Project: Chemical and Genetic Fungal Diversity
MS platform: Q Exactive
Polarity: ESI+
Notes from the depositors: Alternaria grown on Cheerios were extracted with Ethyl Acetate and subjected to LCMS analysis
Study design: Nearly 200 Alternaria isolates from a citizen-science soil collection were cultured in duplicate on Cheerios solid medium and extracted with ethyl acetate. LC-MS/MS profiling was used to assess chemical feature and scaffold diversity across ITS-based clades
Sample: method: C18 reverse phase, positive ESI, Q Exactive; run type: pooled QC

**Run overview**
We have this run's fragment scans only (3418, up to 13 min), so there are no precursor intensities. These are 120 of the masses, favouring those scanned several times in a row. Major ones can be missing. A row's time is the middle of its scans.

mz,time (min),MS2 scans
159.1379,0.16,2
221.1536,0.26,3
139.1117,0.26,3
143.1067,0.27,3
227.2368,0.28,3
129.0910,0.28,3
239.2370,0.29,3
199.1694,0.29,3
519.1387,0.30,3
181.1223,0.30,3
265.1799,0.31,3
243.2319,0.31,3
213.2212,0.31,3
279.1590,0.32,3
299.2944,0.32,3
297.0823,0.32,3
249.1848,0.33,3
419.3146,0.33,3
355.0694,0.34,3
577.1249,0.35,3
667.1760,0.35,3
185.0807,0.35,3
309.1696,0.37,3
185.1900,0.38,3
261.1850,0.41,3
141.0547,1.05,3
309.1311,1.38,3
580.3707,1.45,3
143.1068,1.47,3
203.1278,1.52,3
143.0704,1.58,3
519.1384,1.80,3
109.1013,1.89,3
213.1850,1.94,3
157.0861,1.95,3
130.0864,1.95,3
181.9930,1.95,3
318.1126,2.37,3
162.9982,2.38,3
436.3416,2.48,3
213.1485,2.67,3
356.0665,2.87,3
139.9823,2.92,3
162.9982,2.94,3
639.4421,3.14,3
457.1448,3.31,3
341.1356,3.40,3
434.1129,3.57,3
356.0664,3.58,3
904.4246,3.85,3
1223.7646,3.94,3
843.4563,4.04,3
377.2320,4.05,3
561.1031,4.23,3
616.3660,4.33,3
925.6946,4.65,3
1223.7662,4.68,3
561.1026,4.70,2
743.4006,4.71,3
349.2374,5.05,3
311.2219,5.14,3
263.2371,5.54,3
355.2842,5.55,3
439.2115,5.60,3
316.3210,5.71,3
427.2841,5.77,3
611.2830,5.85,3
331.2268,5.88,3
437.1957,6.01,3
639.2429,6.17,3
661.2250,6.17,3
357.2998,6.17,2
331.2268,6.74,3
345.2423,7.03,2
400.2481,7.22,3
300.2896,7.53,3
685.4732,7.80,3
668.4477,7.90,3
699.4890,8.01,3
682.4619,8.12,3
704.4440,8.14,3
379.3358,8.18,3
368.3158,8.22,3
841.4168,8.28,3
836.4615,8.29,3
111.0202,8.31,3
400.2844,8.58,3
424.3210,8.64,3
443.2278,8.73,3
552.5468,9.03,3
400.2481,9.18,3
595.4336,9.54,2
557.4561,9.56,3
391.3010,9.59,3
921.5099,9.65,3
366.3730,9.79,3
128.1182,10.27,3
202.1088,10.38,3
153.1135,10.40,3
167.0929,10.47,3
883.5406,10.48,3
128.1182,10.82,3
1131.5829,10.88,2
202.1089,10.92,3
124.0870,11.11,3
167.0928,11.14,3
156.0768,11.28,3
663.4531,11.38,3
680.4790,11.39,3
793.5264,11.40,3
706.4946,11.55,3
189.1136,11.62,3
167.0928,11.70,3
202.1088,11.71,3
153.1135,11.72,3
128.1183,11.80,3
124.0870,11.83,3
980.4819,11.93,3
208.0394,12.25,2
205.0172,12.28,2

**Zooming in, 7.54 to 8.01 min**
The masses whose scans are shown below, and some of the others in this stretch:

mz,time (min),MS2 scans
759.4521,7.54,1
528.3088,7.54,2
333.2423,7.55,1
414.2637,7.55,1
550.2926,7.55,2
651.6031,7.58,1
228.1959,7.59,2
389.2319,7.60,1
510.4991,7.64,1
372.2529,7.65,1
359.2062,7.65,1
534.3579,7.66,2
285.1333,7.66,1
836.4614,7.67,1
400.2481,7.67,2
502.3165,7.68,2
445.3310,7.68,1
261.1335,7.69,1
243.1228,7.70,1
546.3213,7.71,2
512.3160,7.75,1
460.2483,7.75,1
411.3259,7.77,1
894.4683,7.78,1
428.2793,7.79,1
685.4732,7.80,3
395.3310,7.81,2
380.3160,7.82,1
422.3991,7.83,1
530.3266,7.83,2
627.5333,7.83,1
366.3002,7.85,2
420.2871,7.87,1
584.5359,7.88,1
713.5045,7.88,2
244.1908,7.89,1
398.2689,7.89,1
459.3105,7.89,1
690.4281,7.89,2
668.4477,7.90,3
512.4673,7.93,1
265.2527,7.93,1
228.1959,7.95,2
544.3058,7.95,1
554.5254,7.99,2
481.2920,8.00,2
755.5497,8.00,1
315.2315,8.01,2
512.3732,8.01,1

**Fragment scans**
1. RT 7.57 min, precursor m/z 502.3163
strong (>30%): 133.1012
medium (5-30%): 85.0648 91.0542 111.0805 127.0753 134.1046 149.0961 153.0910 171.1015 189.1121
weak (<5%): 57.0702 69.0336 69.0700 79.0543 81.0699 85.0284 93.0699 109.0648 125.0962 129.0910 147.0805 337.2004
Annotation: C29H40O6, [M+NH4]+: CCCc1ccc(C2OC(C(O)CO)C3OC(c4ccc(CCC)cc4)OC(CCC)C3O2)cc1 or an isomer (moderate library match). Belongs to Benzenoids / Benzene and substituted derivatives.
Peaks:
- 79.0543 C6H7+
- 85.0648 C5H9O+
- 91.0542 C7H7+
- 109.0648 C7H9O+
- 133.1012 C10H13+
- 147.0805 C10H11O+
- 149.0961 C10H13O+
- 153.0910 C9H13O2+
- 171.1015 C9H15O3+
- 189.1121 C9H17O4+

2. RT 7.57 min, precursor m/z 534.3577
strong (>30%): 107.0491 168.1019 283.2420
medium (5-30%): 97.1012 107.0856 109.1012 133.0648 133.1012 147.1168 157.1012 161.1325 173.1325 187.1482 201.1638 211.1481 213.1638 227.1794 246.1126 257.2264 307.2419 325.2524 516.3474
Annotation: Level 4: C34H48NO4+.
Peaks:
- 97.1012 C7H13+
- 107.0491 C7H7O+
- 107.0856 C8H11+
- 109.1012 C8H13+
- 133.0648 C9H9O+
- 133.1012 C10H13+
- 147.1168 C11H15+
- 157.1012 C12H13+
- 161.1325 C12H17+
- 168.1019 C9H14NO2+
- 173.1325 C13H17+
- 187.1482 C14H19+
- 201.1638 C15H21+
- 211.1481 C16H19+
- 213.1638 C16H21+
- 227.1794 C17H23+
- 246.1126 C14H16NO3+
- 257.2264 C19H29+
- 283.2420 C21H31+
- 307.2419 C23H31+
- 325.2524 C23H33O+
- 516.3474 C34H46NO3+ loss of H2O

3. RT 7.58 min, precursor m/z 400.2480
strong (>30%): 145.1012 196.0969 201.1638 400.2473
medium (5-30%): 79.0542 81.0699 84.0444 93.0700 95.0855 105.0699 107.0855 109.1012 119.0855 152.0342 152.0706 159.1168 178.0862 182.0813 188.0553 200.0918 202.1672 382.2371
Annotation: Putatively Altersetin (C24H33NO4, [M+H]+): CC=CC=CC1C=CC2CC(C)CCC2C1(C)C(O)=C1C(=O)C(C(C)O)N=C1O The isomer CC=CC=CC1C=CC2CC(C)CCC2C1(C)C(=O)c1c(O)[nH]c(C(C)O)c1O fits about as well.
Peaks:
- 79.0542 C6H7+
- 81.0699 C6H9+
- 84.0444 C4H6NO+
- 93.0700 C7H9+
- 95.0855 C7H11+
- 105.0699 C8H9+
- 107.0855 C8H11+
- 109.1012 C8H13+
- 119.0855 C9H11+
- 145.1012 C11H13+
- 152.0342 C7H6NO3+
- 152.0706 C8H10NO2+
- 159.1168 C12H15+
- 178.0862 C10H12NO2+
- 182.0813 C9H12NO3+
- 196.0969 C10H14NO3+
- 201.1638 C15H21+
- 382.2371 C24H32NO3+ loss of H2O
- 400.2473 precursor

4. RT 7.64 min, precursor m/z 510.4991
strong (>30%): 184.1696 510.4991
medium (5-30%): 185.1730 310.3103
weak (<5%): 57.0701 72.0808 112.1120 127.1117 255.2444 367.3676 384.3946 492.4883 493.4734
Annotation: Likely formula C31H63N3O2 ([M+H]+, ion C31H64N3O2+).
Candidates for C31H63N3O2 [M+H]+, with the chance of each:
- CCCCCCCCCCCCCCCC(=O)NCCCCNCCCNC(=O)CCCCCCC (in silico), p=0.20
- not listed, p=0.80
Peaks:
- 127.1117 C8H15O+
- 184.1696 C11H22NO+
- 310.3103 C20H40NO+
- 510.4991 precursor

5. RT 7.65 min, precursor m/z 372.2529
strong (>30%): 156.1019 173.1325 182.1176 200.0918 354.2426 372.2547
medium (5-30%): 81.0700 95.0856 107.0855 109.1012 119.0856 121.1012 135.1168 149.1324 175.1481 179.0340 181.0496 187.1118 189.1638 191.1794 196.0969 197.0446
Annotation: Likely formula C23H33NO3 ([M+H]+, ion C23H34NO3+).
Peaks:
- 81.0700 C6H9+
- 95.0856 C7H11+
- 107.0855 C8H11+
- 109.1012 C8H13+
- 119.0856 C9H11+
- 135.1168 C10H15+
- 149.1324 C11H17+
- 156.1019 C8H14NO2+
- 173.1325 C13H17+
- 175.1481 C13H19+
- 182.1176 C10H16NO2+
- 187.1118 C13H15O+
- 189.1638 C14H21+
- 191.1794 C14H23+
- 196.0969 C10H14NO3+
- 354.2426 C23H32NO2+ loss of H2O
- 372.2547 precursor

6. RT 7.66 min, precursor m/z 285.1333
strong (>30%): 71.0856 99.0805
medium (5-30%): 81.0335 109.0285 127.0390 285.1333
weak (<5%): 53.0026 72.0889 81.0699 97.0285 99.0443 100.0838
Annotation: Tentative composition C14H21O6+.
Peaks:
- 71.0856 C5H11+
- 81.0335 C5H5O+
- 99.0805 C6H11O+
- 109.0285 C6H5O2+
- 127.0390 C6H7O3+
- 285.1333 precursor

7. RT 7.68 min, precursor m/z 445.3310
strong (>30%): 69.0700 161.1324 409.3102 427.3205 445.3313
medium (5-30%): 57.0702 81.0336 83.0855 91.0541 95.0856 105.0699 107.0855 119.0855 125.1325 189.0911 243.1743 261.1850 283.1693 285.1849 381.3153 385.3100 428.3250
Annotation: Composition C28H45O4+; not identified further.
Peaks:
- 57.0702 C4H9+
- 69.0700 C5H9+
- 81.0336 C5H5O+
- 83.0855 C6H11+
- 91.0541 C7H7+
- 95.0856 C7H11+
- 105.0699 C8H9+
- 107.0855 C8H11+
- 119.0855 C9H11+
- 125.1325 C9H17+
- 161.1324 C12H17+
- 189.0911 C12H13O2+
- 243.1743 C17H23O+
- 261.1850 C17H25O2+
- 285.1849 C19H25O2+
- 381.3153 C27H41O+ loss of CH2O2 + H2O
- 385.3100 C26H41O2+ loss of C2H4O2
- 409.3102 C28H41O2+ loss of 2 H2O
- 427.3205 C28H43O3+ loss of H2O
- 445.3313 precursor

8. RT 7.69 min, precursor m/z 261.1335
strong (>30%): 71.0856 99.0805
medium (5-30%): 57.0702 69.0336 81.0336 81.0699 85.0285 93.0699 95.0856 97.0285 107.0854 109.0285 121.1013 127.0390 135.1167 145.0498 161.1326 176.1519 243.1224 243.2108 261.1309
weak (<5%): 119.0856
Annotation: Tentative composition C12H21O6+.
Peaks:
- 57.0702 C4H9+
- 69.0336 C4H5O+
- 71.0856 C5H11+
- 81.0336 C5H5O+
- 81.0699 C6H9+
- 85.0285 C4H5O2+
- 93.0699 C7H9+
- 95.0856 C7H11+
- 97.0285 C5H5O2+
- 99.0805 C6H11O+
- 107.0854 C8H11+
- 109.0285 C6H5O2+
- 119.0856 C9H11+
- 127.0390 C6H7O3+
- 135.1167 C10H15+
- 145.0498 C6H9O4+
- 243.1224 C12H19O5+ loss of H2O
- 261.1309 precursor

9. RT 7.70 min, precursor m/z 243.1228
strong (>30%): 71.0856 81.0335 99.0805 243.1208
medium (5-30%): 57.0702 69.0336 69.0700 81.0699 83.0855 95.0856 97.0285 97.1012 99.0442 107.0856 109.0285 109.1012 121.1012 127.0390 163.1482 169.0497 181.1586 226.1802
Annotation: Composition C12H19O5+; not identified further.
Candidates for C12H22O7 [M+H-2H2O]+, with the chance of each:
- CCCCCC(=O)OCC1OC(O)C(O)C(O)C1O, p=0.04
- [(2R,3R,4S,5R)-2,3,4,5-tetrahydroxy-6-oxohexyl] hexanoate, CCCCCC(=O)OCC(O)C(O)C(O)C(O)C=O, p=0.04
- CCCCCC(=O)OC1C(O)C(O)OC(CO)C1O, p=0.03
- not listed, p=0.89
Peaks:
- 57.0702 C4H9+
- 69.0336 C4H5O+
- 69.0700 C5H9+
- 71.0856 C5H11+
- 81.0335 C5H5O+
- 81.0699 C6H9+
- 83.0855 C6H11+
- 95.0856 C7H11+
- 97.0285 C5H5O2+
- 97.1012 C7H13+
- 99.0442 C5H7O2+
- 99.0805 C6H11O+
- 107.0856 C8H11+
- 109.0285 C6H5O2+
- 109.1012 C8H13+
- 127.0390 C6H7O3+
- 169.0497 C8H9O4+ loss of C4H10O
- 243.1208 precursor

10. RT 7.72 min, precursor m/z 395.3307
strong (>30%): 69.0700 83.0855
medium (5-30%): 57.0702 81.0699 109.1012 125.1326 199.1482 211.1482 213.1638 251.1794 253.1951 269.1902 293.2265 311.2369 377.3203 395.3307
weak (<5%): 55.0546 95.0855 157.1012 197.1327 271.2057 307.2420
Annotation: Composition C28H43O+; not identified further. Class: Steroids and steroid derivatives.
Peaks:
- 55.0546 C4H7+
- 57.0702 C4H9+
- 69.0700 C5H9+
- 81.0699 C6H9+
- 83.0855 C6H11+
- 95.0855 C7H11+
- 109.1012 C8H13+
- 125.1326 C9H17+
- 199.1482 C15H19+
- 211.1482 C16H19+
- 213.1638 C16H21+
- 251.1794 C19H23+
- 253.1951 C19H25+
- 269.1902 C19H25O+
- 293.2265 C22H29+
- 307.2420 C23H31+ loss of C5H12O
- 311.2369 C22H31O+ loss of C6H12
- 377.3203 C28H41+ loss of H2O
- 395.3307 precursor

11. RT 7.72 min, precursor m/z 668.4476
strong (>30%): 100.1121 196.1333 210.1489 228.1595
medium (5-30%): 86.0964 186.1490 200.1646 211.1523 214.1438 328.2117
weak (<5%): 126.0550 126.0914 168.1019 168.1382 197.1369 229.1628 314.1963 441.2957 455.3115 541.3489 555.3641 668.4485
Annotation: Composition C35H62N3O9+; not identified further. Class: Peptidomimetics.
Peaks:
- 86.0964 C5H12N+
- 100.1121 C6H14N+
- 168.1019 C9H14NO2+
- 186.1490 C10H20NO2+
- 196.1333 C11H18NO2+
- 200.1646 C11H22NO2+
- 210.1489 C12H20NO2+
- 214.1438 C11H20NO3+
- 228.1595 C12H22NO3+
- 328.2117 C17H30NO5+
- 668.4485 precursor

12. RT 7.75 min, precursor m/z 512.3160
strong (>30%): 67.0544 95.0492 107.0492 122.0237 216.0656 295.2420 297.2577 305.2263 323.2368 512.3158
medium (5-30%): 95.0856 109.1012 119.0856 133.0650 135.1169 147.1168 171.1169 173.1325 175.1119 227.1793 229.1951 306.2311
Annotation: Composition C34H42NO3+; not identified further.
Peaks:
- 67.0544 C5H7+
- 95.0492 C6H7O+
- 95.0856 C7H11+
- 107.0492 C7H7O+
- 109.1012 C8H13+
- 119.0856 C9H11+
- 122.0237 C6H4NO2+
- 133.0650 C9H9O+
- 135.1169 C10H15+
- 147.1168 C11H15+
- 171.1169 C13H15+
- 173.1325 C13H17+
- 175.1119 C12H15O+
- 216.0656 C12H10NO3+
- 227.1793 C17H23+
- 229.1951 C17H25+
- 295.2420 C22H31+
- 297.2577 C22H33+
- 305.2263 C23H29+
- 323.2368 C23H31O+
- 512.3158 precursor

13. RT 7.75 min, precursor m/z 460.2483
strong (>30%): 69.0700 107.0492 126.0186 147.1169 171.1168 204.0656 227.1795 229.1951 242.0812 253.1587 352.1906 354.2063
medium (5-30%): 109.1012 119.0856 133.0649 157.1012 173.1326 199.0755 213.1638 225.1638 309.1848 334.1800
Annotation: Composition C29H34NO4+; not identified further.
Peaks:
- 69.0700 C5H9+
- 107.0492 C7H7O+
- 109.1012 C8H13+
- 119.0856 C9H11+
- 126.0186 C5H4NO3+
- 133.0649 C9H9O+
- 147.1169 C11H15+
- 157.1012 C12H13+
- 171.1168 C13H15+
- 173.1326 C13H17+
- 199.0755 C13H11O2+
- 204.0656 C11H10NO3+
- 213.1638 C16H21+
- 225.1638 C17H21+
- 227.1795 C17H23+
- 229.1951 C17H25+
- 242.0812 C14H12NO3+
- 253.1587 C18H21O+
- 309.1848 C21H25O2+
- 334.1800 C22H24NO2+
- 352.1906 C22H26NO3+
- 354.2063 C22H28NO3+

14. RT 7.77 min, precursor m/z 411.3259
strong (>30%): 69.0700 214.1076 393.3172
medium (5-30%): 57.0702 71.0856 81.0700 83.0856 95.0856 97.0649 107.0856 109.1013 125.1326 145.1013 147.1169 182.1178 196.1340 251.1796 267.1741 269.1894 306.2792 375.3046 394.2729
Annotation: Composition C28H43O2+; not identified further. Class: Steroids and steroid derivatives.
Peaks:
- 57.0702 C4H9+
- 69.0700 C5H9+
- 71.0856 C5H11+
- 81.0700 C6H9+
- 83.0856 C6H11+
- 95.0856 C7H11+
- 97.0649 C6H9O+
- 107.0856 C8H11+
- 109.1013 C8H13+
- 125.1326 C9H17+
- 145.1013 C11H13+
- 147.1169 C11H15+
- 251.1796 C19H23+
- 267.1741 C19H23O+
- 269.1894 C19H25O+
- 375.3046 C28H39+ loss of 2 H2O

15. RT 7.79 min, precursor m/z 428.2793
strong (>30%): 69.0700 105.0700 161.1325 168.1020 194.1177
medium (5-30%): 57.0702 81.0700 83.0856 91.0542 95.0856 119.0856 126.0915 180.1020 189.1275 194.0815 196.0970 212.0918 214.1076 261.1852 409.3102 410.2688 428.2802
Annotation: Composition C26H38NO4+; not identified further.
Peaks:
- 57.0702 C4H9+
- 69.0700 C5H9+
- 81.0700 C6H9+
- 83.0856 C6H11+
- 91.0542 C7H7+
- 95.0856 C7H11+
- 105.0700 C8H9+
- 119.0856 C9H11+
- 126.0915 C7H12NO+
- 161.1325 C12H17+
- 168.1020 C9H14NO2+
- 180.1020 C10H14NO2+
- 189.1275 C13H17O+
- 194.0815 C10H12NO3+
- 194.1177 C11H16NO2+
- 196.0970 C10H14NO3+
- 212.0918 C10H14NO4+
- 214.1076 C10H16NO4+
- 261.1852 C17H25O2+
- 410.2688 C26H36NO3+ loss of H2O
- 428.2802 precursor

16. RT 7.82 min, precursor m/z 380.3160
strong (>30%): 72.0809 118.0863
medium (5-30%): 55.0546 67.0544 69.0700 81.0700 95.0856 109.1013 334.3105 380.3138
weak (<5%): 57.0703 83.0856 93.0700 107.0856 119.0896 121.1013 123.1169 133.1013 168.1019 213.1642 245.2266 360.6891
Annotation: Likely formula C23H41NO3 ([M+H]+, ion C23H42NO3+). Class: Carboxylic acids and derivatives.
Peaks:
- 55.0546 C4H7+
- 67.0544 C5H7+
- 69.0700 C5H9+
- 72.0809 C4H10N+
- 81.0700 C6H9+
- 83.0856 C6H11+
- 95.0856 C7H11+
- 109.1013 C8H13+
- 118.0863 C5H12NO2+
- 168.1019 C9H14NO2+
- 334.3105 C22H40NO+ loss of CH2O2
- 380.3138 precursor

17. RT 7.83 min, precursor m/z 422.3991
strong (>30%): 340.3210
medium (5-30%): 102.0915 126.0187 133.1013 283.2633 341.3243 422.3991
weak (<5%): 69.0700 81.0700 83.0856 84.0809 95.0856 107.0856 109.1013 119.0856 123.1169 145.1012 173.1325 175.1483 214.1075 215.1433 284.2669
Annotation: Composition C27H52NO2+; not identified further.
Peaks:
- 84.0809 C5H10N+
- 102.0915 C5H12NO+
- 133.1013 C10H13+
- 283.2633 C18H35O2+
- 340.3210 C21H42NO2+ loss of C6H10
- 422.3991 precursor

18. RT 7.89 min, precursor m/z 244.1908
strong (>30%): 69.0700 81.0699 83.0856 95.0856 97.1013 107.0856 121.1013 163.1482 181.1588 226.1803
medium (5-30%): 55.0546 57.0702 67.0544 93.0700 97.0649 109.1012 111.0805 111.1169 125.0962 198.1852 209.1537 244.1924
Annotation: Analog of Brassylic acid (O=C(O)CCCCCCCCCCCC(=O)O); mass difference -0.9840, +HN -O. That gives C13H25NO3 ([M+H]+). Suggests O replaced by NH (such as acid to amide). Treat the relationship as a lead only.
Peaks:
- 55.0546 C4H7+
- 57.0702 C4H9+
- 67.0544 C5H7+
- 69.0700 C5H9+
- 81.0699 C6H9+
- 83.0856 C6H11+
- 93.0700 C7H9+
- 95.0856 C7H11+
- 97.0649 C6H9O+
- 97.1013 C7H13+
- 107.0856 C8H11+
- 109.1012 C8H13+
- 111.0805 C7H11O+
- 125.0962 C8H13O+
- 163.1482 C12H19+
- 181.1588 C12H21O+ loss of CH5NO2
- 198.1852 C12H24NO+ loss of CH2O2
- 209.1537 C13H21O2+ loss of H2O + NH3
- 226.1803 C13H24NO2+ loss of H2O
- 244.1924 precursor

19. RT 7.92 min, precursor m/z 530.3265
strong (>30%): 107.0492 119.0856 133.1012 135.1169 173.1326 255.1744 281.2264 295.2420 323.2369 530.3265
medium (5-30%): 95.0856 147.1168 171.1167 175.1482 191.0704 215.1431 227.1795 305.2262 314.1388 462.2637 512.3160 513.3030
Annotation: Composition C34H44NO4+; not identified further.
Peaks:
- 95.0856 C7H11+
- 107.0492 C7H7O+
- 119.0856 C9H11+
- 133.1012 C10H13+
- 135.1169 C10H15+
- 147.1168 C11H15+
- 171.1167 C13H15+
- 173.1326 C13H17+
- 175.1482 C13H19+
- 191.0704 C11H11O3+
- 215.1431 C15H19O+
- 227.1795 C17H23+
- 255.1744 C18H23O+
- 281.2264 C21H29+
- 295.2420 C22H31+
- 305.2262 C23H29+
- 314.1388 C18H20NO4+
- 323.2369 C23H31O+
- 462.2637 C29H36NO4+ loss of C5H8
- 512.3160 C34H42NO3+ loss of H2O
- 530.3265 precursor

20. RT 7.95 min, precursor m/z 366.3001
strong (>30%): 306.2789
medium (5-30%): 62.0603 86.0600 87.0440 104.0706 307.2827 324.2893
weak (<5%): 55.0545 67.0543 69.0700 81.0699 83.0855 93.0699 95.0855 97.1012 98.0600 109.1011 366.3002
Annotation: Likely formula C22H39NO3 ([M+H]+, ion C22H40NO3+). Class: Fatty Acyls.
Candidates for C22H39NO3 [M+H]+, with the chance of each:
- CCCCCC=CCC=CCCCCCCCC(=O)NCCOC(C)=O (in silico), p=0.22
- not listed, p=0.78
Peaks:
- 62.0603 C2H8NO+
- 86.0600 C4H8NO+
- 87.0440 C4H7O2+
- 104.0706 C4H10NO2+
- 306.2789 C20H36NO+ loss of C2H4O2
- 324.2893 C20H38NO2+ loss of C2H2O
- 366.3002 precursor

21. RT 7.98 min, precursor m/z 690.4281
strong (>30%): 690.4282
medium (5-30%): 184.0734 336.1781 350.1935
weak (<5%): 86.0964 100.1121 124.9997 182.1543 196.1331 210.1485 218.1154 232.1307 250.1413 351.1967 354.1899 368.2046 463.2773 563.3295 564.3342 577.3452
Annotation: Best formula C35H61N3O9 as [M+Na]+; not identified further.
Peaks:
- 86.0964 C5H12N+
- 100.1121 C6H14N+
- 182.1543 C11H20NO+
- 196.1331 C11H18NO2+
- 210.1485 C12H20NO2+
- 218.1154 C11H17NNaO2+
- 232.1307 C12H19NNaO2+
- 250.1413 C12H21NNaO3+
- 336.1781 C16H27NNaO5+
- 368.2046 C17H31NNaO6+
- 463.2773 C23H40N2NaO6+
- 563.3295 C28H48N2NaO8+
- 577.3452 C29H50N2NaO8+
- 690.4282 precursor

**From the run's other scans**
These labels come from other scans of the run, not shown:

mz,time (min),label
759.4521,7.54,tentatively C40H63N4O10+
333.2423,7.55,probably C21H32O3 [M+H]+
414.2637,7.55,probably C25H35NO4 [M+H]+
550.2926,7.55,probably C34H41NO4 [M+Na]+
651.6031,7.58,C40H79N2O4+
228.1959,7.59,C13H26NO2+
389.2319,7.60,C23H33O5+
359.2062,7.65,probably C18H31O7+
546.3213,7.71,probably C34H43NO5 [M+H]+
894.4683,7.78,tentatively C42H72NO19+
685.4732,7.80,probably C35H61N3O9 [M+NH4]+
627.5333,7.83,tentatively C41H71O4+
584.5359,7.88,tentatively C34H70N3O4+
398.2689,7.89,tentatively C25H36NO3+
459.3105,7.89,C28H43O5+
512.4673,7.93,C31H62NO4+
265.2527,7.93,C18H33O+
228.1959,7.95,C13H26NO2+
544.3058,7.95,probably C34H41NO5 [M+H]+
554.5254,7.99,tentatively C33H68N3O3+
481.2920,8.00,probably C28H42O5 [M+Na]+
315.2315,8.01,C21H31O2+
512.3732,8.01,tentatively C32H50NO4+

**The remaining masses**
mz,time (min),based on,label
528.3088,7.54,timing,probably [M+H]+ of the molecule that gives 550.2926 (C34H41NO4)
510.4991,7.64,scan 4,probably C31H63N3O2 [M+H]+
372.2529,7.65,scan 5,probably C23H33NO3 [M+H]+
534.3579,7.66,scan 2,C34H48NO4+
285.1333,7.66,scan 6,tentatively C14H21O6+
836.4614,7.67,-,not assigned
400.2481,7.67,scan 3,"putatively Altersetin or an isomer, C24H33NO4 [M+H]+"
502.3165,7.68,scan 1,"tentatively CCCc1ccc(C2OC(C(O)CO)C3OC(c4ccc(CCC)cc4)OC(CCC)C3O2)cc1 or an isomer, C29H40O6 [M+NH4]+"
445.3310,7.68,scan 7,C28H45O4+
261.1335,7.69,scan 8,tentatively C12H21O6+
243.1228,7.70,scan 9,C12H19O5+
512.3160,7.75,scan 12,C34H42NO3+
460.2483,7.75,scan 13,C29H34NO4+
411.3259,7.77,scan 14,C28H43O2+
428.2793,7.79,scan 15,C26H38NO4+
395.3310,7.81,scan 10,C28H43O+
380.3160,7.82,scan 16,probably C23H41NO3 [M+H]+
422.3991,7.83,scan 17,C27H52NO2+
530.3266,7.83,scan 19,C34H44NO4+
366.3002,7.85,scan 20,probably C22H39NO3 [M+H]+
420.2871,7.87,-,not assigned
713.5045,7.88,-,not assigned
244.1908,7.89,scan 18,probably C13H25NO3 [M+H]+
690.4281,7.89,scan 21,probably C35H61N3O9 [M+Na]+
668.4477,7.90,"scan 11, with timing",probably [M+H]+ of the molecule that gives 690.4281 (C35H61N3O9)
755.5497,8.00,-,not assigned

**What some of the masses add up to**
- At 7.55 min, 2 masses probably come from one molecule, C34H41NO4: 550.2926 [M+Na]+ and 528.3088 [M+H]+.
- At 7.89 min, 2 masses probably come from one molecule, C35H61N3O9: 690.4281 [M+Na]+ and 668.4477 [M+H]+.